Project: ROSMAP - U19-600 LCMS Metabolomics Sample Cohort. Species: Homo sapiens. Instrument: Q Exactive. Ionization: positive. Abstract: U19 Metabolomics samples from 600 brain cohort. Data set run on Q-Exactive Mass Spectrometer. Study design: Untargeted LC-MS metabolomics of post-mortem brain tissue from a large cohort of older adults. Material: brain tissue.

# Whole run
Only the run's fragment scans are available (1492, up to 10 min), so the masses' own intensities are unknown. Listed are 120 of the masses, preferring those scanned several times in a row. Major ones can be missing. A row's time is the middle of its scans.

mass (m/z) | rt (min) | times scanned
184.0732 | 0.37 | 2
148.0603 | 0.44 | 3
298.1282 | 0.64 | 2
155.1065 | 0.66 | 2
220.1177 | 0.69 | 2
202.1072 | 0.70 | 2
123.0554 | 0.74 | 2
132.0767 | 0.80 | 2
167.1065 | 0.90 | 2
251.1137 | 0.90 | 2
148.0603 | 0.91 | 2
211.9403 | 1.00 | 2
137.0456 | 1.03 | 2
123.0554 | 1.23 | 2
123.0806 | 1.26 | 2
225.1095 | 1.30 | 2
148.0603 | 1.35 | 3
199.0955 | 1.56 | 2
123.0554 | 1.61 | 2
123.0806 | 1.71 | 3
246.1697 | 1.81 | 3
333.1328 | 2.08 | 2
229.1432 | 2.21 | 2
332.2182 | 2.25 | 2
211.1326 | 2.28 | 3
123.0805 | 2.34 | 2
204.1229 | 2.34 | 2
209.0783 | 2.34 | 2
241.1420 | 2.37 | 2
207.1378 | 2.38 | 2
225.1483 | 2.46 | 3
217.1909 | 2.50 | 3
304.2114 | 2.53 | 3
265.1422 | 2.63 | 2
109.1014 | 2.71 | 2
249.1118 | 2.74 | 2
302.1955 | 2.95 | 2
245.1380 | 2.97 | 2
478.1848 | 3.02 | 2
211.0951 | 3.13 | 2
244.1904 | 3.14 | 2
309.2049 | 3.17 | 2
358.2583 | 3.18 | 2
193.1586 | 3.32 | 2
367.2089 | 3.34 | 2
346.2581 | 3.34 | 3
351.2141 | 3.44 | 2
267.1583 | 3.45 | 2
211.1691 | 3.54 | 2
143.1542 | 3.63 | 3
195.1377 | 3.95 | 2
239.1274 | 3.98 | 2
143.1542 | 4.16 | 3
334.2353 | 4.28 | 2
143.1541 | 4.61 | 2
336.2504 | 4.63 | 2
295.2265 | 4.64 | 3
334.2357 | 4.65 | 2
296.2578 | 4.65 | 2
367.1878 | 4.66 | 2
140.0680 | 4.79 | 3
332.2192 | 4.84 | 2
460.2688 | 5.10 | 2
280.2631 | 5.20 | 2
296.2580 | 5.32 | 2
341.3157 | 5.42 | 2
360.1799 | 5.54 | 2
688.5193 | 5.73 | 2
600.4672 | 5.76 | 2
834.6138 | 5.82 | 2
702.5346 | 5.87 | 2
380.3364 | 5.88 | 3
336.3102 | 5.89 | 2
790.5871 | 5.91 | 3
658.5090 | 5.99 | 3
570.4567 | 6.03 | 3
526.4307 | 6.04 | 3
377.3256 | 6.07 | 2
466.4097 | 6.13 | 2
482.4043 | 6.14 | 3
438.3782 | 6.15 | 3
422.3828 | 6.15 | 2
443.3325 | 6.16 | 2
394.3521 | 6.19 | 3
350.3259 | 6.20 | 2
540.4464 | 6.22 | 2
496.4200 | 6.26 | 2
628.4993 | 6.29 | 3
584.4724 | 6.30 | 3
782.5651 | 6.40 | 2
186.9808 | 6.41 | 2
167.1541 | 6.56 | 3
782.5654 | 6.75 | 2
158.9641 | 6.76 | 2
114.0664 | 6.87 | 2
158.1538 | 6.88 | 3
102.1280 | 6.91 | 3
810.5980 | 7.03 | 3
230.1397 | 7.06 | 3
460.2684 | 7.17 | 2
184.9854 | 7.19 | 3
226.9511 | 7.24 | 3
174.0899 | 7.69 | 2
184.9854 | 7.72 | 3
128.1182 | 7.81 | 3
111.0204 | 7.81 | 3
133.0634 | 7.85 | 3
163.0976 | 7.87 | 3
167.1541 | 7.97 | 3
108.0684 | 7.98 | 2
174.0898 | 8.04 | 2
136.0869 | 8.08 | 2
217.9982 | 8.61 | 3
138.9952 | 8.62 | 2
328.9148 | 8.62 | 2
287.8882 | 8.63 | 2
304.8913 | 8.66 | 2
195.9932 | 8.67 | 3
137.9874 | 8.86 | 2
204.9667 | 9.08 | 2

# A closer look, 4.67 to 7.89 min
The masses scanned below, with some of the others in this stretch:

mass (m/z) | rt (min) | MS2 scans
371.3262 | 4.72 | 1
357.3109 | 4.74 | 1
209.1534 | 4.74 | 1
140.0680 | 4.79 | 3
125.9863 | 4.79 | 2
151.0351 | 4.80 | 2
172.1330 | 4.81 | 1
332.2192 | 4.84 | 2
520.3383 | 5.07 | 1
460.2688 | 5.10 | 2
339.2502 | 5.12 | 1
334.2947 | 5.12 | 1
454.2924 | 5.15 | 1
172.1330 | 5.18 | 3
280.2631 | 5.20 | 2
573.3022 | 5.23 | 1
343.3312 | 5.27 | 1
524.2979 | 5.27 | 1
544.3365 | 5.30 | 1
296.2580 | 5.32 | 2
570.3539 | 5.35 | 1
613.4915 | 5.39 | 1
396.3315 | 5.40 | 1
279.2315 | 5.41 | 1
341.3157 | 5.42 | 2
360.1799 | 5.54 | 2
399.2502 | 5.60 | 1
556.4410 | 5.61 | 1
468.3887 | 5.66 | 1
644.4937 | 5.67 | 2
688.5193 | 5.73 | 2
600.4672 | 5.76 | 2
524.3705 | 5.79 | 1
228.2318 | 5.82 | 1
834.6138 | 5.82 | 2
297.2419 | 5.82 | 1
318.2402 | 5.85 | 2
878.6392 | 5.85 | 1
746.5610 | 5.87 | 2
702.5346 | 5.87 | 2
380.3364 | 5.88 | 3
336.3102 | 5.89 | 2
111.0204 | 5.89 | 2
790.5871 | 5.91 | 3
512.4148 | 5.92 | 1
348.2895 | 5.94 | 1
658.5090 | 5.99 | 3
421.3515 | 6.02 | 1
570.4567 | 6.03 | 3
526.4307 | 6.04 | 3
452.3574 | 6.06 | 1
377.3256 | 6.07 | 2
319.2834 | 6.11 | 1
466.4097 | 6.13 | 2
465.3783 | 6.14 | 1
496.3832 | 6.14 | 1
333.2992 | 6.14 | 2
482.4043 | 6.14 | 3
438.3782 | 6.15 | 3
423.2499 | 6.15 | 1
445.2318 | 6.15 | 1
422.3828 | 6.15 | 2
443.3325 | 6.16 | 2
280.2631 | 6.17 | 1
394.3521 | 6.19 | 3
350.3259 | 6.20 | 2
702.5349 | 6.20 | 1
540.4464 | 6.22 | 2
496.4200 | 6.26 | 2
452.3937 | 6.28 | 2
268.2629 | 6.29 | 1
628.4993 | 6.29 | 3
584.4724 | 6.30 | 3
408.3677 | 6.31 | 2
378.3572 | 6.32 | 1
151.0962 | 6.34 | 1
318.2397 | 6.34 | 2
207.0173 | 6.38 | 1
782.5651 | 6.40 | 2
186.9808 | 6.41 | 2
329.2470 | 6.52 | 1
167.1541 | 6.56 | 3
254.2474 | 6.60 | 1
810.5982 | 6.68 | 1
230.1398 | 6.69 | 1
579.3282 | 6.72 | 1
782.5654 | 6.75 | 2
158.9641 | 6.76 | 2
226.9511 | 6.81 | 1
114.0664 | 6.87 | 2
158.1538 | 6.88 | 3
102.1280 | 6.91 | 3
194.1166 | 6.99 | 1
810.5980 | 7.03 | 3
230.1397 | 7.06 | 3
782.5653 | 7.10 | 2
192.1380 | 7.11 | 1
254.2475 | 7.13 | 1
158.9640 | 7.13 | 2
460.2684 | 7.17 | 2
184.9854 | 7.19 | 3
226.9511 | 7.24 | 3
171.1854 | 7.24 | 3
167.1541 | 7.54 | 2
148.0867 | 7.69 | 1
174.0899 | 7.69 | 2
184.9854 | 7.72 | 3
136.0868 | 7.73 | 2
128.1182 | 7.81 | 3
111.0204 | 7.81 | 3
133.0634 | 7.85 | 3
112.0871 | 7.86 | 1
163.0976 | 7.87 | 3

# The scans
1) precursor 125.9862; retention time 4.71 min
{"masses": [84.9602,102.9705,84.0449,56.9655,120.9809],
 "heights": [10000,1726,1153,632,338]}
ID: Probably not a sample metabolite as such: calcium adduct ion, CaC3H4NO2+. Confidence 0.65.

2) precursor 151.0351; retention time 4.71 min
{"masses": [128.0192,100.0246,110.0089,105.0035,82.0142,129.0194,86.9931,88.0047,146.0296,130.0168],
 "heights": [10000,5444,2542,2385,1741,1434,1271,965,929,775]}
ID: Probably not a sample metabolite as such: magnesium adduct ion, MgC5H7N2O2+. Confidence 0.79.

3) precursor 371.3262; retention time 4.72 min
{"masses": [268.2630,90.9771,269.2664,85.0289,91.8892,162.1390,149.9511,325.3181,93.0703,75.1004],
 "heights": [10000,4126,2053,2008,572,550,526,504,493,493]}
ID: Ion formula C21H43N2O3+; adduct and structure open. A better scan would help confirm this. Confidence 0.96.
Annotated peaks:
  m/z 85.0289 C4H5O2+
  m/z 93.0703 C7H9+
  m/z 268.2630 C17H34NO+ (C4H9NO2 lost)

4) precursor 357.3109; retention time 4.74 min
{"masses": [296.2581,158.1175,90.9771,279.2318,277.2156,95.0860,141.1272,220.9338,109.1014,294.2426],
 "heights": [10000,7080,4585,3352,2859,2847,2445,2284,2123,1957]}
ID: Tentative composition C20H41N2O3+. This ion alone may not settle the call. Confidence 0.79.
Annotated peaks:
  m/z 95.0860 C7H11+
  m/z 109.1014 C8H13+
  m/z 141.1272 C9H17O+
  m/z 158.1175 C8H16NO2+ (C12H25NO lost)
  m/z 279.2318 C18H31O2+
  m/z 294.2426 C18H32NO2+
  m/z 296.2581 C18H34NO2+ (C2H7NO lost)

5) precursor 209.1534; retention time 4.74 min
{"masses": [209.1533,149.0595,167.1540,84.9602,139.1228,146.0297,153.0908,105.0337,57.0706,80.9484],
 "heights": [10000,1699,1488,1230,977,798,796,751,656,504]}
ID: Tentative composition C13H21O2+. A better scan would help confirm this.

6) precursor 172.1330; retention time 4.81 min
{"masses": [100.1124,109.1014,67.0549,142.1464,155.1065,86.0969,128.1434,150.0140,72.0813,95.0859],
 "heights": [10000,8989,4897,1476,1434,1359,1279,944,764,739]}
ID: Ion formula C9H18NO2+; adduct and structure open. Confidence 1.00.
Annotated peaks:
  m/z 67.0549 C5H7+ (C4H11NO2 lost)
  m/z 95.0859 C7H11+ (C2H7NO2 lost)
  m/z 109.1014 C8H13+ (CH5NO2 lost)
  m/z 155.1065 C9H15O2+ (NH3 lost)

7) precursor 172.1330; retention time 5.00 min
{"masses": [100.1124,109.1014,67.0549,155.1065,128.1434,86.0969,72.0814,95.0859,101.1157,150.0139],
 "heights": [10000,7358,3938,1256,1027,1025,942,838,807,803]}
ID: Ion formula C9H18NO2+; adduct and structure open. Confidence 1.00.
Annotated peaks:
  m/z 67.0549 C5H7+ (C4H11NO2 lost)
  m/z 95.0859 C7H11+ (C2H7NO2 lost)
  m/z 109.1014 C8H13+ (CH5NO2 lost)
  m/z 155.1065 C9H15O2+ (NH3 lost)

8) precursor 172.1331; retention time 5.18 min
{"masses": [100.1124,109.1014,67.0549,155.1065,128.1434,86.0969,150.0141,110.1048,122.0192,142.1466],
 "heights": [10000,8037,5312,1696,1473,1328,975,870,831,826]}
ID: Ion formula C9H18NO2+; adduct and structure open. Confidence 1.00.
Annotated peaks:
  m/z 67.0549 C5H7+ (C4H11NO2 lost)
  m/z 109.1014 C8H13+ (CH5NO2 lost)
  m/z 155.1065 C9H15O2+ (NH3 lost)

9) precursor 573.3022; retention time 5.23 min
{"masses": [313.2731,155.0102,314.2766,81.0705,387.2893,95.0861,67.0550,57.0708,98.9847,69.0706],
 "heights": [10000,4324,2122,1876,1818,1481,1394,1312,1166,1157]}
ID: Ion formula C25H50O12P+; adduct and structure open. Confidence 0.99. Class: Glycerophospholipids.
Annotated peaks:
  m/z 57.0708 C4H9+
  m/z 67.0550 C5H7+
  m/z 69.0706 C5H9+
  m/z 81.0705 C6H9+
  m/z 95.0861 C7H11+
  m/z 98.9847 H4O4P+
  m/z 155.0102 C3H8O5P+

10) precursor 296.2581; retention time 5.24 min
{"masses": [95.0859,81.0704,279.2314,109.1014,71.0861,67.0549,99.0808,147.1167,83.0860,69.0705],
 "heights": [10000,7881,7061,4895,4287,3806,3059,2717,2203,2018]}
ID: Ion formula C18H34NO2+; adduct and structure open. Confidence 0.99.
Annotated peaks:
  m/z 67.0549 C5H7+
  m/z 69.0705 C5H9+
  m/z 71.0861 C5H11+
  m/z 81.0704 C6H9+
  m/z 83.0860 C6H11+
  m/z 95.0859 C7H11+
  m/z 99.0808 C6H11O+ (C12H23NO lost)
  m/z 109.1014 C8H13+ (C10H21NO2 lost)
  m/z 147.1167 C11H15+
  m/z 279.2314 C18H31O2+ (NH3 lost)

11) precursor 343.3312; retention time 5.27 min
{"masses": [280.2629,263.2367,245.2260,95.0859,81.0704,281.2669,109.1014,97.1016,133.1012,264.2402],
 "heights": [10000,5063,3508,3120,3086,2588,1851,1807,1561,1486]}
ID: Small ions: 133.1012 C10H13+, 109.1014 C8H13+, 97.1016 C7H13+, 95.0859 C7H11+, 81.0704 C6H9+. Formula: undetermined. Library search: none.

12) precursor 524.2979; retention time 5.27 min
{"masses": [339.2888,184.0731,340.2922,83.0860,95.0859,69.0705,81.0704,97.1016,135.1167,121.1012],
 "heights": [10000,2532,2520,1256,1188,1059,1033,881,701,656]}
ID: Ion formula C24H47NO9P+; adduct and structure open.

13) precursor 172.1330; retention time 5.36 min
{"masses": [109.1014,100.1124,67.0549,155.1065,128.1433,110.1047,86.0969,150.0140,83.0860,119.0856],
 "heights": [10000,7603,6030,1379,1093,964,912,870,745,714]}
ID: Ion formula C9H18NO2+; adduct and structure open. Confidence 1.00.
Annotated peaks:
  m/z 67.0549 C5H7+ (C4H11NO2 lost)
  m/z 83.0860 C6H11+ (C3H7NO2 lost)
  m/z 109.1014 C8H13+ (CH5NO2 lost)
  m/z 119.0856 C9H11+ (2 H2O + NH3 lost)
  m/z 155.1065 C9H15O2+ (NH3 lost)

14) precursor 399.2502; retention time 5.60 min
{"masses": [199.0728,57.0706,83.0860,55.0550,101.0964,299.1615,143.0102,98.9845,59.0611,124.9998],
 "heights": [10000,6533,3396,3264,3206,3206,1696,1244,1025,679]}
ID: Best structure, with high confidence: Tri(butoxyethyl)phosphate, CCCCOCCOP(=O)(OCCOCCCC)OCCOCCCC (C18H39O7P, [M+H]+). Confidence 0.96.
Chance of each structure for C18H39O7P [M+H]+:
  Tri(butoxyethyl)phosphate, CCCCOCCOP(=O)(OCCOCCCC)OCCOCCCC, p=0.96
  none of these, p=0.04
Annotated peaks:
  m/z 55.0550 C4H7+
  m/z 57.0706 C4H9+ (*CCCC)
  m/z 83.0860 C6H11+
  m/z 98.9845 H4O4P+
  m/z 101.0964 C6H13O+ (*CCOCCCC)
  m/z 124.9998 C2H6O4P+
  m/z 143.0102 C2H8O5P+
  m/z 199.0728 C6H16O5P+
  m/z 299.1615 C12H28O6P+ (*OP(=O)(OCCOCCCC)OCCOCCCC)

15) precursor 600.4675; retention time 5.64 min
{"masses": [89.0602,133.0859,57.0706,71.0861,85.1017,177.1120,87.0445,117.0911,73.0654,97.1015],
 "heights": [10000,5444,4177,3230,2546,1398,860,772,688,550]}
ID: [M+NH4]+, C30H62O10, CCCCCCCCCCCCOCCOCCOCCOCCOCCOCCOCCOCCOCCO, Polidocanol [level 2] Chain, branch and double-bond positions are not determined.
Annotated peaks:
  m/z 57.0706 C4H9+
  m/z 71.0861 C5H11+
  m/z 73.0654 C4H9O+
  m/z 85.1017 C6H13+
  m/z 87.0445 C4H7O2+
  m/z 89.0602 C4H9O2+
  m/z 97.1015 C7H13+
  m/z 117.0911 C6H13O2+
  m/z 133.0859 C6H13O3+
  m/z 177.1120 C8H17O4+

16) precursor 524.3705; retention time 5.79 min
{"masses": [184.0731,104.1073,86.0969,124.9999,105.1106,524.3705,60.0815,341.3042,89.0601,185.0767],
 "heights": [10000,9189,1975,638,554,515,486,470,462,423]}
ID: Fragments are those of a lysophosphatidylcholine. Mass fits LPC 18:0, C26H54NO7P, as [M+H]+.
Annotated peaks:
  m/z 60.0815 C3H10N+
  m/z 86.0969 C5H12N+
  m/z 104.1073 C5H14NO+
  m/z 124.9999 C2H6O4P+
  m/z 184.0731 C5H15NO4P+
  m/z 524.3705 precursor

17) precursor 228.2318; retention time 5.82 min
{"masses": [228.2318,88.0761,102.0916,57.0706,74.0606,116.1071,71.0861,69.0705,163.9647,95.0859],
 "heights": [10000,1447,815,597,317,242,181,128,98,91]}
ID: [M+H]+ of C14H29NO: Tetradecanamide, CCCCCCCCCCCCCC(N)=O, or an isomer much like it. Confidence 0.93. Class: Fatty Acyls.
Annotated peaks:
  m/z 57.0706 C4H9+ (C10H21NO lost)
  m/z 69.0705 C5H9+ (C9H21NO lost)
  m/z 71.0861 C5H11+ (C9H19NO lost)
  m/z 74.0606 C3H8NO+ (C11H22 lost)
  m/z 88.0761 C4H10NO+ (C10H20 lost)
  m/z 95.0859 C7H11+
  m/z 102.0916 C5H12NO+ (C9H18 lost)
  m/z 116.1071 C6H14NO+ (C8H16 lost)
  m/z 228.2318 precursor

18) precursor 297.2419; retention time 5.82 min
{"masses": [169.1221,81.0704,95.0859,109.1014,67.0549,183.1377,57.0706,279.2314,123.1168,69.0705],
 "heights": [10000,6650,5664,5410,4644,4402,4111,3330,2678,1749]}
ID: Ion formula C18H33O3+; adduct and structure open. Confidence 1.00.
Annotated peaks:
  m/z 57.0706 C4H9+
  m/z 67.0549 C5H7+
  m/z 69.0705 C5H9+
  m/z 81.0704 C6H9+
  m/z 95.0859 C7H11+
  m/z 109.1014 C8H13+ (C10H20O3 lost)
  m/z 123.1168 C9H15+ (C9H18O3 lost)
  m/z 169.1221 C10H17O2+ (C8H16O lost)
  m/z 183.1377 C11H19O2+ (C7H14O lost)
  m/z 279.2314 C18H31O2+ (H2O lost)

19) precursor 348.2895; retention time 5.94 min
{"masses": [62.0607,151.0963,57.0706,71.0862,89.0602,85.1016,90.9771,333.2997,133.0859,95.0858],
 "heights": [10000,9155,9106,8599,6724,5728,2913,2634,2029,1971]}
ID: N-acylethanolamine; NAE 20:4; C22H37NO2; [M+H]+.
Annotated peaks:
  m/z 57.0706 C4H9+
  m/z 62.0607 C2H8NO+
  m/z 71.0862 C5H11+
  m/z 85.1016 C6H13+
  m/z 95.0858 C7H11+

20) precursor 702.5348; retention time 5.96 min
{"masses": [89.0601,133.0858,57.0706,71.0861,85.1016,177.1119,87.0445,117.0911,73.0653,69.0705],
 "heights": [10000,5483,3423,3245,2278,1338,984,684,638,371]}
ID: Ion C35H76NO12+, likely [M+NH4]+ of C35H72O12; structure open. Confidence 0.96.
Annotated peaks:
  m/z 57.0706 C4H9+
  m/z 71.0861 C5H11+
  m/z 73.0653 C4H9O+
  m/z 85.1016 C6H13+
  m/z 87.0445 C4H7O2+
  m/z 89.0601 C4H9O2+
  m/z 117.0911 C6H13O2+
  m/z 133.0858 C6H13O3+
  m/z 177.1119 C8H17O4+

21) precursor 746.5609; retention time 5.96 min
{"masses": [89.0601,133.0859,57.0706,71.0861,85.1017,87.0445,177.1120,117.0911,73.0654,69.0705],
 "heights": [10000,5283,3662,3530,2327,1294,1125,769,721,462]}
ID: Ion C37H80NO13+, likely [M+NH4]+ of C37H76O13; structure open. Confidence 0.98.
Annotated peaks:
  m/z 57.0706 C4H9+
  m/z 69.0705 C5H9+
  m/z 71.0861 C5H11+
  m/z 73.0654 C4H9O+
  m/z 85.1017 C6H13+
  m/z 87.0445 C4H7O2+
  m/z 89.0601 C4H9O2+
  m/z 117.0911 C6H13O2+
  m/z 133.0859 C6H13O3+
  m/z 177.1120 C8H17O4+

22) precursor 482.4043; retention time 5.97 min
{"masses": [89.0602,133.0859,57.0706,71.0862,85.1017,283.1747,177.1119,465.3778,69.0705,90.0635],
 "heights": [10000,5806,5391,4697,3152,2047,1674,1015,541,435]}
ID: Ion C25H56NO7+, likely [M+NH4]+ of C25H52O7; structure open. Confidence 1.00. Class: Organooxygen compounds.
Annotated peaks:
  m/z 57.0706 C4H9+
  m/z 69.0705 C5H9+
  m/z 71.0862 C5H11+
  m/z 85.1017 C6H13+
  m/z 283.1747 C12H27O7+ (C13H29N lost)

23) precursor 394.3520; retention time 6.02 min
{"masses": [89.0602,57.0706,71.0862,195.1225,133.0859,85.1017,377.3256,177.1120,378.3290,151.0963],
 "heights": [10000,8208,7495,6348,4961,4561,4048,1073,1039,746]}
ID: Ion C21H48NO5+, likely [M+NH4]+ of C21H44O5; structure open. Confidence 0.99. Class: Organooxygen compounds.
Annotated peaks:
  m/z 57.0706 C4H9+
  m/z 71.0862 C5H11+
  m/z 85.1017 C6H13+
  m/z 151.0963 C6H15O4+
  m/z 195.1225 C8H19O5+ (C13H29N lost)

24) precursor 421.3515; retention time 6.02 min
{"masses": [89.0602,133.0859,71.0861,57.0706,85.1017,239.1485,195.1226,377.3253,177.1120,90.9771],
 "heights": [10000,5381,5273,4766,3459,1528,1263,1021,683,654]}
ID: Ion C23H49O6+, likely [M+H]+ of C23H48O6; structure open. Confidence 0.98. Class: Organooxygen compounds.
Chance of each structure for C23H48O6 [M+H]+:
  2-[2-[2-[2-(2-tridecoxyethoxy)ethoxy]ethoxy]ethoxy]ethanol, CCCCCCCCCCCCCOCCOCCOCCOCCOCCO, p=0.48
  none of these, p=0.52
Annotated peaks:
  m/z 57.0706 C4H9+
  m/z 71.0861 C5H11+
  m/z 85.1017 C6H13+
  m/z 195.1226 C8H19O5+
  m/z 239.1485 C10H23O6+ (C13H26 lost)

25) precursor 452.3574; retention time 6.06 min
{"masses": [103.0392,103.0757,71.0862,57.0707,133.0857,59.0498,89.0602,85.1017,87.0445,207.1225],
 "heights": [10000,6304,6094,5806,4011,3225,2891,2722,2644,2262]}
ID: Ion C23H50NO7+, likely [M+NH4]+ of C23H46O7; structure open. Confidence 0.98. Class: Carboxylic acids and derivatives.
Annotated peaks:
  m/z 57.0707 C4H9+
  m/z 59.0498 C3H7O+
  m/z 71.0862 C5H11+
  m/z 85.1017 C6H13+
  m/z 87.0445 C4H7O2+
  m/z 89.0602 C4H9O2+
  m/z 103.0392 C4H7O3+
  m/z 103.0757 C5H11O2+
  m/z 133.0857 C6H13O3+
  m/z 207.1225 C9H19O5+

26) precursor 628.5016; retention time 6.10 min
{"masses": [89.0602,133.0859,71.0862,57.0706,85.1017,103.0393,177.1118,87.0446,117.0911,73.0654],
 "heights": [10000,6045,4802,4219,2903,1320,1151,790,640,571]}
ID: Ion C32H70NO10+, likely [M+NH4]+ of C32H66O10; structure open. Confidence 0.96. Class: Organooxygen compounds.
Chance of each structure for C32H66O10 [M+NH4]+:
  CCCCCCCCCCCCCCOCCOCCOCCOCCOCCOCCOCCOCCOCCO, p=0.50
  none of these, p=0.50
Annotated peaks:
  m/z 57.0706 C4H9+
  m/z 71.0862 C5H11+
  m/z 73.0654 C4H9O+
  m/z 85.1017 C6H13+
  m/z 87.0446 C4H7O2+
  m/z 89.0602 C4H9O2+
  m/z 103.0393 C4H7O3+
  m/z 117.0911 C6H13O2+
  m/z 133.0859 C6H13O3+
  m/z 177.1118 C8H17O4+

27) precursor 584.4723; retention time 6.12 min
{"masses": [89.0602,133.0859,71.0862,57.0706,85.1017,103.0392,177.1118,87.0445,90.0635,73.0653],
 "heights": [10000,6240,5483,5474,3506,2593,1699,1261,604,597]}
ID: Ion C30H66NO9+, likely [M+NH4]+ of C30H62O9; structure open. Confidence 0.98. Class: Organooxygen compounds.
Chance of each structure for C30H62O9 [M+NH4]+:
  CCCCCCCCCCCCCCOCCOCCOCCOCCOCCOCCOCCOCCO, p=0.50
  none of these, p=0.50
Annotated peaks:
  m/z 57.0706 C4H9+
  m/z 71.0862 C5H11+
  m/z 73.0653 C4H9O+
  m/z 85.1017 C6H13+
  m/z 87.0445 C4H7O2+
  m/z 89.0602 C4H9O2+
  m/z 103.0392 C4H7O3+
  m/z 133.0859 C6H13O3+
  m/z 177.1118 C8H17O4+

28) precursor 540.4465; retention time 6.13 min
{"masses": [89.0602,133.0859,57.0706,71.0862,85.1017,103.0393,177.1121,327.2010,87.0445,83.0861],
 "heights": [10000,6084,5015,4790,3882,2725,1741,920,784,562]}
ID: Ion C28H62NO8+, likely [M+NH4]+ of C28H58O8; structure open. Confidence 0.99. Class: Organooxygen compounds.
Chance of each structure for C28H58O8 [M+NH4]+:
  CCCCCCCCCCCCCCOCCOCCOCCOCCOCCOCCOCCO, p=0.48
  none of these, p=0.52
Annotated peaks:
  m/z 57.0706 C4H9+
  m/z 71.0862 C5H11+
  m/z 83.0861 C6H11+
  m/z 85.1017 C6H13+
  m/z 87.0445 C4H7O2+
  m/z 103.0393 C4H7O3+
  m/z 327.2010 C14H31O8+

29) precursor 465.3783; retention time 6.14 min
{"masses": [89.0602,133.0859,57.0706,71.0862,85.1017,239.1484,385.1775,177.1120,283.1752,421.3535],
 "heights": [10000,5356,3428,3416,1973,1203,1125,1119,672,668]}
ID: Elutes with scan 22, and the two masses fit one molecule, C25H52O7, as [M+NH4]+ there and [M+H]+ here. That would make the ion C25H53O7+.
Annotated peaks:
  m/z 57.0706 C4H9+
  m/z 71.0862 C5H11+
  m/z 85.1017 C6H13+
  m/z 239.1484 C10H23O6+
  m/z 283.1752 C12H27O7+ (C13H26 lost)
  m/z 421.3535 C23H49O6+ (C2H4O lost)

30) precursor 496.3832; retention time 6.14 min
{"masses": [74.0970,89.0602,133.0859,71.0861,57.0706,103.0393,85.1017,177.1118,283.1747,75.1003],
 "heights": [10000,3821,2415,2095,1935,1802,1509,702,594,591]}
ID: Ion formula C25H54NO8+; adduct and structure open. Confidence 0.93. Class: Carboxylic acids and derivatives.
Annotated peaks:
  m/z 57.0706 C4H9+
  m/z 71.0861 C5H11+
  m/z 85.1017 C6H13+
  m/z 89.0602 C4H9O2+
  m/z 103.0393 C4H7O3+
  m/z 133.0859 C6H13O3+
  m/z 177.1118 C8H17O4+
  m/z 283.1747 C12H27O7+

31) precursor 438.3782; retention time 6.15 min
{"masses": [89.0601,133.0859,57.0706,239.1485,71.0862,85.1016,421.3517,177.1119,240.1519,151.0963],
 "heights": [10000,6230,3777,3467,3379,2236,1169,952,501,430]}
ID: Ion C23H52NO6+, likely [M+NH4]+ of C23H48O6; structure open. Confidence 0.99. Class: Organooxygen compounds.
Annotated peaks:
  m/z 57.0706 C4H9+
  m/z 71.0862 C5H11+
  m/z 85.1016 C6H13+
  m/z 151.0963 C6H15O4+
  m/z 239.1485 C10H23O6+ (C13H29N lost)

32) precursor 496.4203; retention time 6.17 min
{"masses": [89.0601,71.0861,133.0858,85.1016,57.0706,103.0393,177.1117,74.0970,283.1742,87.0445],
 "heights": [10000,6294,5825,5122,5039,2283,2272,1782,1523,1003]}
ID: Ion C26H58NO7+, likely [M+NH4]+ of C26H54O7; structure open. Confidence 0.98. Class: Organooxygen compounds.
Chance of each structure for C26H54O7 [M+NH4]+:
  3,6,9,12,15,18-Hexaoxadotriacontan-1-ol, CCCCCCCCCCCCCCOCCOCCOCCOCCOCCOCCO, p=0.48
  none of these, p=0.52
Annotated peaks:
  m/z 57.0706 C4H9+
  m/z 71.0861 C5H11+
  m/z 85.1016 C6H13+
  m/z 87.0445 C4H7O2+
  m/z 103.0393 C4H7O3+

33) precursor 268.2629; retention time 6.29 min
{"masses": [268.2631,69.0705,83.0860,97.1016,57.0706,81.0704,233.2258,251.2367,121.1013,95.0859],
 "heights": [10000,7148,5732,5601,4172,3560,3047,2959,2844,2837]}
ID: Ion formula C17H34NO+; adduct and structure open. Confidence 1.00. Class: Fatty Acyls.
Annotated peaks:
  m/z 57.0706 C4H9+
  m/z 69.0705 C5H9+ (C12H25NO lost)
  m/z 81.0704 C6H9+ (C11H25NO lost)
  m/z 83.0860 C6H11+ (C11H23NO lost)
  m/z 95.0859 C7H11+ (C10H23NO lost)
  m/z 97.1016 C7H13+ (C10H21NO lost)
  m/z 121.1013 C9H13+
  m/z 233.2258 C17H29+ (H2O + NH3 lost)
  m/z 251.2367 C17H31O+ (NH3 lost)
  m/z 268.2631 precursor

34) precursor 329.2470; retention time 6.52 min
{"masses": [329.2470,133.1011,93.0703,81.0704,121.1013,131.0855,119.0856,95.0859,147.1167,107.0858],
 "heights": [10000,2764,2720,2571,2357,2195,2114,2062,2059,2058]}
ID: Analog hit: FA 20:4;O | [M+H-H2O]+ | delta +26.0157 | +C2H2. Ion formula C22H33O2+. Most simply C2H2 more (two carbons and a double bond), position undetermined. The link is tentative.
Annotated peaks:
  m/z 81.0704 C6H9+
  m/z 93.0703 C7H9+
  m/z 95.0859 C7H11+
  m/z 107.0858 C8H11+
  m/z 119.0856 C9H11+
  m/z 121.1013 C9H13+
  m/z 131.0855 C10H11+ (C12H22O2 lost)
  m/z 133.1011 C10H13+ (C12H20O2 lost)
  m/z 147.1167 C11H15+ (C11H18O2 lost)
  m/z 329.2470 precursor

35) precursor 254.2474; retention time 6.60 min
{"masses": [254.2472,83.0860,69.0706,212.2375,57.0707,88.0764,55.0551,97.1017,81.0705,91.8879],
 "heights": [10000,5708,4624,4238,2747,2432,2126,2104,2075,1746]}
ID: Ion formula C16H32NO+; adduct and structure open. Confidence 1.00.
Chance of each structure for C16H31NO [M+H]+:
  N-[(E)-tetradec-2-enyl]acetamide, CCCCCCCCCCCC=CCNC(C)=O, p=0.23
  none of these, p=0.77
Annotated peaks:
  m/z 55.0551 C4H7+ (C12H25NO lost)
  m/z 57.0707 C4H9+ (C12H23NO lost)
  m/z 69.0706 C5H9+ (C11H23NO lost)
  m/z 81.0705 C6H9+ (C10H23NO lost)
  m/z 83.0860 C6H11+ (C10H21NO lost)
  m/z 88.0764 C4H10NO+ (C12H22 lost)
  m/z 97.1017 C7H13+ (C9H19NO lost)
  m/z 212.2375 C14H30N+ (C2H2O lost)
  m/z 254.2472 precursor

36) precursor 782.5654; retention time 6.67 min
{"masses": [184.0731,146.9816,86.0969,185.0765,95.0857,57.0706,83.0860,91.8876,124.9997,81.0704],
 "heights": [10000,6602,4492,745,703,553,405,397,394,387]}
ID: Ion formula C42H82NNaO8P+; adduct and structure open. Confidence 0.95. Class: Glycerophospholipids.
Annotated peaks:
  m/z 57.0706 C4H9+
  m/z 83.0860 C6H11+
  m/z 86.0969 C5H12N+
  m/z 95.0857 C7H11+
  m/z 146.9816 C2H5NaO4P+

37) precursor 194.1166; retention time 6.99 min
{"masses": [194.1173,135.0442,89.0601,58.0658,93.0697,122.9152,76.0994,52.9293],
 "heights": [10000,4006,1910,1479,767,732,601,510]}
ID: Ion formula C11H16NO2+; adduct and structure open. Confidence 0.99.
Annotated peaks:
  m/z 58.0658 C3H8N+ (C8H8O2 lost)
  m/z 93.0697 C7H9+ (C4H7NO2 lost)
  m/z 135.0442 C8H7O2+ (C3H9N lost)
  m/z 194.1173 precursor

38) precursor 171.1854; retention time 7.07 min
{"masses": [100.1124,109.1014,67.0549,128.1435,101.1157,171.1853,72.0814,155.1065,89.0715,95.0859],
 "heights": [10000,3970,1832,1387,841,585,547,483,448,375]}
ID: Ion C10H23N2+, likely [M+H]+ of C10H22N2; structure open. Confidence 0.90.
Annotated peaks:
  m/z 67.0549 C5H7+
  m/z 72.0814 C4H10N+ (C6H13N lost)
  m/z 100.1124 C6H14N+ (C4H9N lost)
  m/z 128.1435 C8H18N+ (C2H5N lost)
  m/z 171.1853 precursor

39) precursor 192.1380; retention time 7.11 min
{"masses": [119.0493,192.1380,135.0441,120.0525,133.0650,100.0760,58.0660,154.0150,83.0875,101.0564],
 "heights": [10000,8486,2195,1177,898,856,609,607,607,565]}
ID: Ion formula C12H18NO+; adduct and structure open. Confidence 1.00. Class: Benzene and substituted derivatives.
Annotated peaks:
  m/z 58.0660 C3H8N+ (C9H10O lost)
  m/z 100.0760 C5H10NO+ (C7H8 lost)
  m/z 119.0493 C8H7O+ (C4H11N lost)
  m/z 133.0650 C9H9O+ (C3H9N lost)
  m/z 192.1380 precursor

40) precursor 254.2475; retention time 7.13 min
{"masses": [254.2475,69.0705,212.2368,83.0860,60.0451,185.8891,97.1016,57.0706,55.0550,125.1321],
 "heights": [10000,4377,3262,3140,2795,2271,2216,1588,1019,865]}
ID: Ion formula C16H32NO+; adduct and structure open. Confidence 1.00.
Chance of each structure:
  N-[(Z)-tetradec-9-enyl]acetamide, CCCCC=CCCCCCCCCNC(C)=O as [M+H]+, p=0.18
  N-(3-hydroxytetradecan-2-yl)acetamide, CCCCCCCCCCCC(O)C(C)NC(C)=O as [M+H-H2O]+, p=0.11
  none of these, p=0.71
Annotated peaks:
  m/z 55.0550 C4H7+ (C12H25NO lost)
  m/z 57.0706 C4H9+ (C12H23NO lost)
  m/z 60.0451 C2H6NO+ (C14H26 lost)
  m/z 69.0705 C5H9+ (C11H23NO lost)
  m/z 83.0860 C6H11+ (C10H21NO lost)
  m/z 97.1016 C7H13+ (C9H19NO lost)
  m/z 125.1321 C9H17+ (C7H15NO lost)
  m/z 212.2368 C14H30N+ (C2H2O lost)
  m/z 254.2475 precursor

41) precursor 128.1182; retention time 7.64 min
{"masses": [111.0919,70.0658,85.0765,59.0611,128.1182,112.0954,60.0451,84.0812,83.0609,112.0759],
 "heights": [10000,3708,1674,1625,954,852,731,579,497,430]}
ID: Ion formula C6H14N3+; adduct and structure open. Confidence 1.00.
Chance of each structure for C6H13N3 [M+H]+:
  2-(2-methyl-4,5-dihydroimidazol-1-yl)ethanamine, CC1=NCCN1CCN, p=0.10
  none of these, p=0.90
Annotated peaks:
  m/z 59.0611 C2H7N2+ (C4H7N lost)
  m/z 70.0658 C4H8N+ (C2H6N2 lost)
  m/z 83.0609 C4H7N2+ (C2H7N lost)
  m/z 84.0812 C5H10N+ (CH4N2 lost)
  m/z 85.0765 C4H9N2+ (C2H5N lost)
  m/z 111.0919 C6H11N2+ (NH3 lost)
  m/z 128.1182 precursor

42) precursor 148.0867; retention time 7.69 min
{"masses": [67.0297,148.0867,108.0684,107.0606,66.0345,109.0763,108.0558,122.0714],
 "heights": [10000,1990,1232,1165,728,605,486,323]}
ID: Ion formula C8H10N3+; adduct and structure open. Confidence 1.00.
Chance of each structure for C8H9N3 [M+H]+:
  5,7-dimethylimidazo[1,2-a]pyrimidine, Cc1cc(C)n2ccnc2n1, p=0.19
  none of these, p=0.81
Annotated peaks:
  m/z 66.0345 C4H4N+ (C4H6N2 lost)
  m/z 67.0297 C3H3N2+ (C5H7N lost)
  m/z 107.0606 C6H7N2+ (C2H3N lost)
  m/z 108.0558 C5H6N3+ (C3H4 lost)
  m/z 108.0684 C6H8N2+•
  m/z 109.0763 C6H9N2+ (C2HN lost)
  m/z 148.0867 precursor

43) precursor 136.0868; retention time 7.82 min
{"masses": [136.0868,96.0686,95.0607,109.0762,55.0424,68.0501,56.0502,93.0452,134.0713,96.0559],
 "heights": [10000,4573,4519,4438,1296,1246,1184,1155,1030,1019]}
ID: Ion formula C7H10N3+; adduct and structure open. Confidence 0.94.
Annotated peaks:
  m/z 56.0502 C3H6N+ (C4H4N2 lost)
  m/z 68.0501 C4H6N+ (C3H4N2 lost)
  m/z 93.0452 C5H5N2+ (C2H5N lost)
  m/z 95.0607 C5H7N2+ (C2H3N lost)
  m/z 96.0559 C4H6N3+ (C3H4 lost)
  m/z 109.0762 C6H9N2+ (HCN lost)
  m/z 136.0868 precursor

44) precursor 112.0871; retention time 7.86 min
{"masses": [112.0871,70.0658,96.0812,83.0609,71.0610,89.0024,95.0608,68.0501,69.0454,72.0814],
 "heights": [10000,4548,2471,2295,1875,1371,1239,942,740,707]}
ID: Ion formula C5H10N3+; adduct and structure open. Confidence 1.00.
Annotated peaks:
  m/z 68.0501 C4H6N+ (CH4N2 lost)
  m/z 69.0454 C3H5N2+ (C2H5N lost)
  m/z 70.0658 C4H8N+ (CH2N2 lost)
  m/z 71.0610 C3H7N2+ (C2H3N lost)
  m/z 72.0814 C4H10N+ (CN2 lost)
  m/z 83.0609 C4H7N2+ (CH3N lost)
  m/z 95.0608 C5H7N2+ (NH3 lost)
  m/z 112.0871 precursor

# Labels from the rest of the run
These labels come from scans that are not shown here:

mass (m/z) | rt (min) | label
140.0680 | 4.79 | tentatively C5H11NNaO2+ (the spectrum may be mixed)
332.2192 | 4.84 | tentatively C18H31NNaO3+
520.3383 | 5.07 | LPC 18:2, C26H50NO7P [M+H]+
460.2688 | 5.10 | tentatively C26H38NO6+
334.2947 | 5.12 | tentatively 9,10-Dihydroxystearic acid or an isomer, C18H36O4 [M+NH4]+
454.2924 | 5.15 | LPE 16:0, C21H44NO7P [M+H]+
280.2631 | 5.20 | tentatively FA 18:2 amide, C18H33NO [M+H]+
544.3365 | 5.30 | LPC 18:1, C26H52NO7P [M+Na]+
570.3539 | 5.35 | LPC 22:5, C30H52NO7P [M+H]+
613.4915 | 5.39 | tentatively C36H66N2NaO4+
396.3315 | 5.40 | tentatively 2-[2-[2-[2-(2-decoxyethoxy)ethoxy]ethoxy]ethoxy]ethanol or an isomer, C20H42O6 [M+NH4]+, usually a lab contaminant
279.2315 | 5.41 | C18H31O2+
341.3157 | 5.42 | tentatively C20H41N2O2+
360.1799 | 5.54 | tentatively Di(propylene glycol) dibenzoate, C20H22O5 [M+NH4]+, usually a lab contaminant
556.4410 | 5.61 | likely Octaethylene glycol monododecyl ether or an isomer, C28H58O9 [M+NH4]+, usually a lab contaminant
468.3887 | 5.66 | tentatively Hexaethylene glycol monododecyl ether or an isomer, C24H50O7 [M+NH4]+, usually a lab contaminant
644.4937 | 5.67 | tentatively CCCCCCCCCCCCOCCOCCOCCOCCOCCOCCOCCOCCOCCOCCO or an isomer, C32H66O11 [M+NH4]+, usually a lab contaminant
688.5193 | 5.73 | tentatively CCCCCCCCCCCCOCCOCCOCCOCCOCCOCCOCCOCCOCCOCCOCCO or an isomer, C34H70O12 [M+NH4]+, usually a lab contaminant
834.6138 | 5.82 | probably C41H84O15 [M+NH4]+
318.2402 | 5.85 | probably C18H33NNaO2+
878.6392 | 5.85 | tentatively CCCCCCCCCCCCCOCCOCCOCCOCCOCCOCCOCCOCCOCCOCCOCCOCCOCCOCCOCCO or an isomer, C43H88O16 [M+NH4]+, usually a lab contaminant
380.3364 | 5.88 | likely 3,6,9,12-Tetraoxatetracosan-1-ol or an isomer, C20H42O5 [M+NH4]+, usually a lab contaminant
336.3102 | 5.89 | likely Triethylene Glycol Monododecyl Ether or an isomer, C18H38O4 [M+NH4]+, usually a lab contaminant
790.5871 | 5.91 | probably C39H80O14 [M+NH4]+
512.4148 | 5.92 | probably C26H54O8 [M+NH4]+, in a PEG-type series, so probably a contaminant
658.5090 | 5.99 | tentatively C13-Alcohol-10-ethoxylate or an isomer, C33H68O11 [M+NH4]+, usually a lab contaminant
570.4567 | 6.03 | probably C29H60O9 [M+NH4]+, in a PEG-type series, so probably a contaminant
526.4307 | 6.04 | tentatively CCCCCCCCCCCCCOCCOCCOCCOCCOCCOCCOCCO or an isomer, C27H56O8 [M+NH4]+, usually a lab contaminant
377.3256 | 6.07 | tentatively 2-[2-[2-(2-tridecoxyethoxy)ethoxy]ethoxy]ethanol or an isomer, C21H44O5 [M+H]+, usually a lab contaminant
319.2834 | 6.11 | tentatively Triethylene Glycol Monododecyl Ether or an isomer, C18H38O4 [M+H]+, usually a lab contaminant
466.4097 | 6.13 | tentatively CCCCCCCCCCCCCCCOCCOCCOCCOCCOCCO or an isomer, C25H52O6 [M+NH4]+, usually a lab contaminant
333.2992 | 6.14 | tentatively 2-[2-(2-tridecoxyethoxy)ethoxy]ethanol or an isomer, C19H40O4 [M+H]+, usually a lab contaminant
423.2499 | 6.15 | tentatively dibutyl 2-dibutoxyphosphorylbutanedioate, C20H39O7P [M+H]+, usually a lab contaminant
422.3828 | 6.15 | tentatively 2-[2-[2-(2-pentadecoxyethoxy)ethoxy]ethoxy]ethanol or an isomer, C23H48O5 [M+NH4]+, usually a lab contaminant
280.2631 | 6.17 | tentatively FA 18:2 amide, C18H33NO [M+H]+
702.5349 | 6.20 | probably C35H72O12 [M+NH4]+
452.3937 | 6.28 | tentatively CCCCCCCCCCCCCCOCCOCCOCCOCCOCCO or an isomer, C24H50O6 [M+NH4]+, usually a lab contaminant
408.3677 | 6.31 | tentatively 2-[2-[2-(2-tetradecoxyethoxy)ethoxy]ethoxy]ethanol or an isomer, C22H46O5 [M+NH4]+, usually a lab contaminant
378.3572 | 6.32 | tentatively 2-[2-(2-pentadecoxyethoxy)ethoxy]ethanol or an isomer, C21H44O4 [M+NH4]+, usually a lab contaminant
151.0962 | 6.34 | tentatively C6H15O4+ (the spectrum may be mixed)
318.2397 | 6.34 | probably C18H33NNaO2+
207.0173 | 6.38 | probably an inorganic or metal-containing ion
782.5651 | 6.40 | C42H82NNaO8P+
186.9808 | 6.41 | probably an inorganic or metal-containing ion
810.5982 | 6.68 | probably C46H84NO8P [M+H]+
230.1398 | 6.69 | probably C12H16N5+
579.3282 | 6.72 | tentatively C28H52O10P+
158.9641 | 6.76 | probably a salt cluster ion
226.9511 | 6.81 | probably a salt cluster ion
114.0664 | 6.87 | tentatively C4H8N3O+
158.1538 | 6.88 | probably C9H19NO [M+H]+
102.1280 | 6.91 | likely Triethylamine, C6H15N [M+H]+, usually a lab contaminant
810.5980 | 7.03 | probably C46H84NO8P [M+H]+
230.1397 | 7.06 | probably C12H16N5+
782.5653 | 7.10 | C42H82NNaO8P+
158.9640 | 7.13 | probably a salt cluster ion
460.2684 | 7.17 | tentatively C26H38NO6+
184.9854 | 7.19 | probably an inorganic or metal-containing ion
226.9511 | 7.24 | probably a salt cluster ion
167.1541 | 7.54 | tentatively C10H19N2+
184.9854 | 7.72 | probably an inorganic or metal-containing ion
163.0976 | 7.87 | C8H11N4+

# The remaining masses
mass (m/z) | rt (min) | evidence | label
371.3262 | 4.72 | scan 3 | probably C21H43N2O3+
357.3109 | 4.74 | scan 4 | tentatively C20H41N2O3+
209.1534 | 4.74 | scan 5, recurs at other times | tentatively C13H21O2+ (perhaps background, or a peak's tail)
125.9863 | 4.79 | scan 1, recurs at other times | probably a calcium adduct ion (perhaps background, or a peak's tail)
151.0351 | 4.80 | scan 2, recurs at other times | probably a magnesium adduct ion (perhaps background, or a peak's tail)
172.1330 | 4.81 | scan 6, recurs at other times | C9H18NO2+ (perhaps background, or a peak's tail)
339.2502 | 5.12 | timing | probably [M+Na]+ of the molecule that gives 334.2947 (tentatively 9,10-Dihydroxystearic acid or an isomer)
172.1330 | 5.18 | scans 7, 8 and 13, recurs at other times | C9H18NO2+ (perhaps background, or a peak's tail)
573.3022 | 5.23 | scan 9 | C25H50O12P+
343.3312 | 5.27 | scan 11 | unassigned
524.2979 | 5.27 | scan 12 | probably C24H47NO9P+
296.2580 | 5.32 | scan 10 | C18H34NO2+
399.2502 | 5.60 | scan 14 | Tri(butoxyethyl)phosphate, C18H39O7P [M+H]+, usually a lab contaminant
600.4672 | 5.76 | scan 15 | putatively Polidocanol or an isomer, C30H62O10 [M+NH4]+, usually a lab contaminant
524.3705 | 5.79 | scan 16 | LPC 18:0, C26H54NO7P [M+H]+
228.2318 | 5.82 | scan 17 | Tetradecanamide or an isomer, C14H29NO [M+H]+, usually a lab contaminant
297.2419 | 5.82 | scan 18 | C18H33O3+
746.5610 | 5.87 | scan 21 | probably C37H76O13 [M+NH4]+
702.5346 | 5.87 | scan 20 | probably C35H72O12 [M+NH4]+
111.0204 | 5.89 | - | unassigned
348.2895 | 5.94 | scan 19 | NAE 20:4, C22H37NO2 [M+H]+
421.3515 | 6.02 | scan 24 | probably C23H48O6 [M+H]+
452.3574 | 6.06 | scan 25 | probably C23H46O7 [M+NH4]+
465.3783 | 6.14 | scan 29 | probably C25H52O7 [M+H]+
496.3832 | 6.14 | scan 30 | C25H54NO8+
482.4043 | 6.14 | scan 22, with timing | probably [M+NH4]+ of the molecule that gives 465.3783 (C25H52O7)
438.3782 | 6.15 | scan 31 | probably C23H48O6 [M+NH4]+, in a PEG-type series, so probably a contaminant
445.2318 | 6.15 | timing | probably [M+Na]+ of the molecule that gives 423.2499 (tentatively dibutyl 2-dibutoxyphosphorylbutanedioate), usually a lab contaminant
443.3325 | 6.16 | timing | probably [M+Na]+ of the molecule that gives 438.3782 (C23H48O6), in a PEG-type series, so probably a contaminant
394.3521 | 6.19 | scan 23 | probably C21H44O5 [M+NH4]+, in a PEG-type series, so probably a contaminant
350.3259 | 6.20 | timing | probably [M+NH4]+ of the molecule that gives 333.2992 (tentatively 2-[2-(2-tridecoxyethoxy)ethoxy]ethanol or an isomer), usually a lab contaminant
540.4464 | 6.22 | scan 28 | probably C28H58O8 [M+NH4]+, in a PEG-type series, so probably a contaminant
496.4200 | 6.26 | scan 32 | probably C26H54O7 [M+NH4]+, in a PEG-type series, so probably a contaminant
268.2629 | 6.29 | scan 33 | C17H34NO+
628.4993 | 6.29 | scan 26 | probably C32H66O10 [M+NH4]+, in a PEG-type series, so probably a contaminant
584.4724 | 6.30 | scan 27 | probably C30H62O9 [M+NH4]+, in a PEG-type series, so probably a contaminant
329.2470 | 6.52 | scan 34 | C22H33O2+
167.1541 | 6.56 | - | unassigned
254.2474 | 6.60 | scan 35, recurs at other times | C16H32NO+ (perhaps background, or a peak's tail)
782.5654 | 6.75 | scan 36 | C42H82NNaO8P+
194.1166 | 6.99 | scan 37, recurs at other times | C11H16NO2+ (perhaps background, or a peak's tail)
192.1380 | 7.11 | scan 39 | C12H18NO+
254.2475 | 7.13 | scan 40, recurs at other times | C16H32NO+ (perhaps background, or a peak's tail)
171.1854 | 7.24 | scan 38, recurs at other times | probably C10H22N2 [M+H]+ (perhaps background, or a peak's tail)
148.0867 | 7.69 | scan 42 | C8H10N3+
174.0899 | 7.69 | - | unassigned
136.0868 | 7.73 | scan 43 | C7H10N3+
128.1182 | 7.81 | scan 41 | C6H14N3+
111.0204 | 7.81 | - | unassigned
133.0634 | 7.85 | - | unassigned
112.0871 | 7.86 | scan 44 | C5H10N3+

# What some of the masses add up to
- At 5.12 min, 2 masses probably come from one molecule, tentatively 9,10-Dihydroxystearic acid or an isomer (C18H36O4): 334.2947 [M+NH4]+ and 339.2502 [M+Na]+.
- At 6.14 min, 2 masses probably come from one molecule, C25H52O7: 465.3783 [M+H]+ and 482.4043 [M+NH4]+.
- At 6.14 min, 2 masses probably come from one molecule, tentatively 2-[2-(2-tridecoxyethoxy)ethoxy]ethanol or an isomer (C19H40O4), usually a lab contaminant: 333.2992 [M+H]+ and 350.3259 [M+NH4]+.
- At 6.15 min, 2 masses probably come from one molecule, C23H48O6, in a PEG-type series, so probably a contaminant: 438.3782 [M+NH4]+ and 443.3325 [M+Na]+.
- At 6.15 min, 2 masses probably come from one molecule, tentatively dibutyl 2-dibutoxyphosphorylbutanedioate (C20H39O7P), usually a lab contaminant: 423.2499 [M+H]+ and 445.2318 [M+Na]+.